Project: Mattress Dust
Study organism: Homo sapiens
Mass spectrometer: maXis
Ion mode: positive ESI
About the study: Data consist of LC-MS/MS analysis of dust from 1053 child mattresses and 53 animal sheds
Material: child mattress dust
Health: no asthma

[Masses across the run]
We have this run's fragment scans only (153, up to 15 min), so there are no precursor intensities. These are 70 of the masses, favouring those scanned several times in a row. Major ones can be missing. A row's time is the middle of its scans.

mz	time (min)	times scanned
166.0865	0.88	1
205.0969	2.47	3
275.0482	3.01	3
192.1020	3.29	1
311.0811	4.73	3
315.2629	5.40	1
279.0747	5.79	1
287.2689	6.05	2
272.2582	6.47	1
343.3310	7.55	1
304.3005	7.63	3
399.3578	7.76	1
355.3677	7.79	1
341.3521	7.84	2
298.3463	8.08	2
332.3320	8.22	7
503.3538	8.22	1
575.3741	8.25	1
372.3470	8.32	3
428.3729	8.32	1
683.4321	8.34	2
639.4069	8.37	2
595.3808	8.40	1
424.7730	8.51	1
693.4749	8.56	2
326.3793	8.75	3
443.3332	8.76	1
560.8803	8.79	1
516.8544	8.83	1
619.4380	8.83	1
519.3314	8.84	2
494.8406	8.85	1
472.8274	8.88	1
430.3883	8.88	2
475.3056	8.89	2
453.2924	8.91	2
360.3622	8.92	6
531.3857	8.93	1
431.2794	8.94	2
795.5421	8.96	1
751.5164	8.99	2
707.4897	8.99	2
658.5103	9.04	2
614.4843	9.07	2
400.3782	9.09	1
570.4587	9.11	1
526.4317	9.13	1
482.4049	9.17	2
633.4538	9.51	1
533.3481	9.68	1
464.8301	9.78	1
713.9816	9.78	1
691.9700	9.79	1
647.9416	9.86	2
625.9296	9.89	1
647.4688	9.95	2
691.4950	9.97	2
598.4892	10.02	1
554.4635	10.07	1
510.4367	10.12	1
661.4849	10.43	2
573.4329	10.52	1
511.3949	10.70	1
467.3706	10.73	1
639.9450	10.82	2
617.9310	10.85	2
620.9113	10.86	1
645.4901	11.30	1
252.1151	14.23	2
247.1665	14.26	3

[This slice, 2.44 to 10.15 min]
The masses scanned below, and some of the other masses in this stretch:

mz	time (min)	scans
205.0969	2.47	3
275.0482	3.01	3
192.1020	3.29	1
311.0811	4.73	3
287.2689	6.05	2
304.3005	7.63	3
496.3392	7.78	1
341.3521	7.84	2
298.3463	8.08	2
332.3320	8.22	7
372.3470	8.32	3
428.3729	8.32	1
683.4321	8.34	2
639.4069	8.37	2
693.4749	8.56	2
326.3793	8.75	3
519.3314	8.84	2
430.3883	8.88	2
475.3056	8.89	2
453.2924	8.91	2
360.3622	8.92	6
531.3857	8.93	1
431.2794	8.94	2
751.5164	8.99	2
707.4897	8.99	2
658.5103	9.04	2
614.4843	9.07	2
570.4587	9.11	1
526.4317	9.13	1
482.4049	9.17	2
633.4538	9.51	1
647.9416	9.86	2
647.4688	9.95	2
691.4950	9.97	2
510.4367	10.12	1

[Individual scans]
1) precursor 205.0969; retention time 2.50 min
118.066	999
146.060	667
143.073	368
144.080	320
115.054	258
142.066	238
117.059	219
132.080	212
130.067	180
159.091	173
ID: C11H12N2O2, seen as [M+H]+. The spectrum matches Tryptophan, NC(Cc1c[nH]c2ccccc12)C(=O)O (MSI level 2). (Indoles and derivatives).
Fragment ions: 115.054 C9H7+ loss of C2H6N2O2; 118.066 C8H8N+ (piece *c1c[nH]c2ccccc12); 132.080 C9H10N+ (piece *Cc1c[nH]c2ccccc12); 142.066 C10H8N+ loss of CH5NO2; 144.080 C10H10N+ loss of CH3NO2; 146.060 C9H8NO+ loss of C2H5NO; 159.091 C10H11N2+ tryptophan immonium

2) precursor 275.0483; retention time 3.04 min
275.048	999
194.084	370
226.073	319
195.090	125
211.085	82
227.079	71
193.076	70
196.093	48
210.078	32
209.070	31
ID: Neutral formula C13H10N2O3S ([M+H]+); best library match Ensulizole, SMILES c1(-c2ccccc2)nc2cc(S(=O)(=O)O)ccc2[nH]1. Compound class: Organoheterocyclic compounds > Benzimidazoles.
Fragment ions: 193.076 C13H9N2+ (piece *c1ccc2[nH]c(-c3ccccc3)nc2c1); 195.090 C13H11N2+ (piece *c1ccc2[nH]c(-c3ccccc3)nc2c1); 211.085 C13H11N2O+ loss of O2S; 275.048 C13H11N2O3S+ precursor

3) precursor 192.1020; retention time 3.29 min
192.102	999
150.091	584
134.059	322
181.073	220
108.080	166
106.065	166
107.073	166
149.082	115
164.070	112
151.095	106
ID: Ion formula C11H14NO2+; adduct and structure open. Estimated probability 1.00. Class: Pyridines and derivatives.
Fragment ions: 106.065 C7H8N+ loss of C4H6O2; 108.080 C7H10N+ loss of C4H4O2; 134.059 C8H8NO+ loss of C3H6O; 150.091 C9H12NO+ loss of C2H2O; 164.070 C9H10NO2+ loss of C2H4; 192.102 C11H14NO2+ precursor

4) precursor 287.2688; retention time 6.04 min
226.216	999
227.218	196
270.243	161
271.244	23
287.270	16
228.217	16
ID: Likely formula C16H34N2O2 ([M+H]+, ion C16H35N2O2+). Estimated probability 0.99.
Structure candidates for C16H34N2O2 [M+H]+, most likely first: N-[2-(2-hydroxyethylamino)ethyl]dodecanamide, CCCCCCCCCCCC(=O)NCCNCCO 0.47; N-(2-aminoethyl)-N-(2-hydroxyethyl)dodecanamide, CCCCCCCCCCCC(=O)N(CCN)CCO 0.05; not listed 0.48
Fragment ions: 226.216 C14H28NO+ loss of C2H7NO; 270.243 C16H32NO2+ loss of NH3; 287.270 C16H35N2O2+ precursor

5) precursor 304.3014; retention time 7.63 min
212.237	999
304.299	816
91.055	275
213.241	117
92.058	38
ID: Benzododecinium, CCCCCCCCCCCC[N+](C)(C)Cc1ccccc1 or a close isomer (C21H38N, [M]+). Estimated probability 0.97.
Fragment ions: 91.055 C7H7+; 212.237 C14H30N+ loss of C7H8; 304.299 C21H38N+ precursor

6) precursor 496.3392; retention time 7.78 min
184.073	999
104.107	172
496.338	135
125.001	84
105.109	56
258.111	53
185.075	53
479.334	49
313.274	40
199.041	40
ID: LPC 16:0, C24H50NO7P, [M+H]+; lysophosphatidylcholine by its class-specific fragments. Branching and the place of the chain on the backbone are not determined.
Fragment ions: 104.107 C5H14NO+; 125.001 C2H6O4P+; 184.073 C5H15NO4P+; 496.338 C24H51NO7P+ precursor

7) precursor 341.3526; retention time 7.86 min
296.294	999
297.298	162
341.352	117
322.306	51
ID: Likely formula C21H44N2O ([M+H]+, ion C21H45N2O+). Estimated probability 0.98. Class: Fatty Acyls.
Structure candidates for C21H44N2O [M+H]+, most likely first: N-[3-(dimethylamino)propyl]hexadecanamide, CCCCCCCCCCCCCCCC(=O)NCCCN(C)C 0.46; N-[2-(dimethylamino)ethyl]heptadecanamide, CCCCCCCCCCCCCCCCC(=O)NCCN(C)C 0.05; not listed 0.49
Fragment ions: 296.294 C19H38NO+ loss of C2H7N; 341.352 C21H45N2O+ precursor

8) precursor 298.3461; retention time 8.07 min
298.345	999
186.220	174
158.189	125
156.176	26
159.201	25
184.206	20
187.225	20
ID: Ion formula C20H44N+; adduct and structure open. Estimated probability 1.00. Class: Organonitrogen compounds.
Fragment ions: 156.176 C10H22N+; 158.189 C10H24N+; 184.206 C12H26N+; 186.220 C12H28N+; 298.345 C20H44N+ precursor

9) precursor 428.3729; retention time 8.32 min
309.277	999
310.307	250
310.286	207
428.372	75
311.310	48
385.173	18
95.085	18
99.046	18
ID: Ion formula C25H50NO4+; adduct and structure open. Estimated probability 0.99.
Structure candidates for C25H50NO4 [M]+, most likely first: CCCCCCCCC=CCCCCCCCC(=O)OCC[N+](C)(CCO)CCO 0.19; not listed 0.81
Fragment ions: 309.277 C20H37O2+; 310.307 C20H40NO+; 428.372 C25H50NO4+ precursor

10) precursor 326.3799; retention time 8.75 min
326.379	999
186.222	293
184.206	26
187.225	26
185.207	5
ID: Didecyl-dimethylammonium, CCCCCCCCCC[N+](C)(C)CCCCCCCCCC or a close isomer (C22H48N, [M]+). Estimated probability 0.96. Class: Organonitrogen compounds.
Fragment ions: 184.206 C12H26N+; 186.222 C12H28N+; 326.379 C22H48N+ precursor

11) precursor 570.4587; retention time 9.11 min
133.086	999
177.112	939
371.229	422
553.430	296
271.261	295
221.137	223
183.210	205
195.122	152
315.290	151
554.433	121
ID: Likely formula C29H60O9 ([M+NH4]+, ion C29H64NO9+). Estimated probability 0.99.
Structure candidates for C29H60O9 [M+NH4]+, most likely first: CCCCCCCCCCCCCOCCOCCOCCOCCOCCOCCOCCOCCO 0.28; CC(C)CCCCCCCCCCOCCOCCOCCOCCOCCOCCOCCOCCO 0.10; not listed 0.62
Fragment ions: 183.210 C13H27+; 195.122 C8H19O5+; 221.137 C10H21O5+; 271.261 C17H35O2+; 371.229 C16H35O9+; 553.430 C29H61O9+ loss of NH3

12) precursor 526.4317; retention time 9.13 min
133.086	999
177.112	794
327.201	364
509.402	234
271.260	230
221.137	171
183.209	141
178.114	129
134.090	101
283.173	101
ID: Likely formula C27H56O8 ([M+NH4]+, ion C27H60NO8+). Estimated probability 0.99. Class: Organooxygen compounds.
Structure candidates for C27H56O8 [M+NH4]+, most likely first: CCCCCCCCCCCCCOCCOCCOCCOCCOCCOCCOCCO 0.23; CC(C)CCCCCCCCCCOCCOCCOCCOCCOCCOCCOCCO 0.15; not listed 0.62
Fragment ions: 183.209 C13H27+; 271.260 C17H35O2+; 283.173 C12H27O7+; 327.201 C14H31O8+; 509.402 C27H57O8+ loss of NH3

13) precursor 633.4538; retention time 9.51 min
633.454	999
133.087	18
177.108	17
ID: Likely formula C32H66O10 ([M+Na]+, ion C32H66NaO10+). Estimated probability 0.91. Class: Organooxygen compounds. Another ion of the same compound would help confirm this.

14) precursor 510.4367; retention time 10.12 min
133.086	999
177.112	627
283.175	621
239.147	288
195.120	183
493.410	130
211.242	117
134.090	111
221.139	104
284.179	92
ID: Likely formula C27H56O7 ([M+NH4]+, ion C27H60NO7+). Estimated probability 0.96. Class: Organooxygen compounds.
Structure candidates for C27H56O7 [M+NH4]+, most likely first: CCCCCCCCCCCCCCCOCCOCCOCCOCCOCCOCCO 0.45; not listed 0.55
Fragment ions: 211.242 C15H31+; 239.147 C10H23O6+; 283.175 C12H27O7+; 493.410 C27H57O7+ loss of NH3

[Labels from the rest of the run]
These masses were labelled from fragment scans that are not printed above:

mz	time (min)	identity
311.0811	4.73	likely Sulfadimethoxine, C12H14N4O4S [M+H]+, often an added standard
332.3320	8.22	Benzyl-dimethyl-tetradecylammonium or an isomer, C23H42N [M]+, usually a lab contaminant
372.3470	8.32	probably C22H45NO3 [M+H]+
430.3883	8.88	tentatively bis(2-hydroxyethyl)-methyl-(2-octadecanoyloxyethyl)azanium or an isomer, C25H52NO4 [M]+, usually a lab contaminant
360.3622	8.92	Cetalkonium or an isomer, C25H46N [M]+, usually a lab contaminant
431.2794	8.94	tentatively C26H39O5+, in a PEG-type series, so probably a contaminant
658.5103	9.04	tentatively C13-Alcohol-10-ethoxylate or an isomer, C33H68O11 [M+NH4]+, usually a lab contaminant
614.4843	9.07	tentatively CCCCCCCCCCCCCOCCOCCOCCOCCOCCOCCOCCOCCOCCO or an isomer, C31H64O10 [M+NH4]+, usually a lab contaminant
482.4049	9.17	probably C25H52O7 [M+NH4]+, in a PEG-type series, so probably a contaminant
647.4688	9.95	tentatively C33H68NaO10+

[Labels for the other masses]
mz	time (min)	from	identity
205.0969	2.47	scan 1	putatively Tryptophan, C11H12N2O2 [M+H]+
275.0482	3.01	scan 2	putatively Ensulizole, C13H10N2O3S [M+H]+, usually a lab contaminant
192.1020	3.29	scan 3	C11H14NO2+
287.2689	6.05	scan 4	probably C16H34N2O2 [M+H]+
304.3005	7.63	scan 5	Benzododecinium or an isomer, C21H38N [M]+, usually a lab contaminant
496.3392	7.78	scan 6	LPC 16:0, C24H50NO7P [M+H]+
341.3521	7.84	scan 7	probably C21H44N2O [M+H]+
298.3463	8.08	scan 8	C20H44N+
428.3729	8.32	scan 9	C25H50NO4+
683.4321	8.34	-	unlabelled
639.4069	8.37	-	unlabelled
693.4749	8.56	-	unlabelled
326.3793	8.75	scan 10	Didecyl-dimethylammonium or an isomer, C22H48N [M]+, usually a lab contaminant
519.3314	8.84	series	probably a PEG-type polymer or detergent, one of a series 44.026 Da apart in neutral mass
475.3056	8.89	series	probably a PEG-type polymer or detergent, one of a series 44.026 Da apart in neutral mass
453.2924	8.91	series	probably a PEG-type polymer or detergent, one of a series 44.026 Da apart in neutral mass
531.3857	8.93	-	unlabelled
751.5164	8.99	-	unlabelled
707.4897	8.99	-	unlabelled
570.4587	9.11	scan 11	probably C29H60O9 [M+NH4]+, in a PEG-type series, so probably a contaminant
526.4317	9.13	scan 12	probably C27H56O8 [M+NH4]+, in a PEG-type series, so probably a contaminant
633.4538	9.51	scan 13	probably C32H66O10 [M+Na]+
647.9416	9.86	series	probably a PEG-type polymer or detergent, one of a series 44.026 Da apart in neutral mass
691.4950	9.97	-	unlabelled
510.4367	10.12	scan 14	probably C27H56O7 [M+NH4]+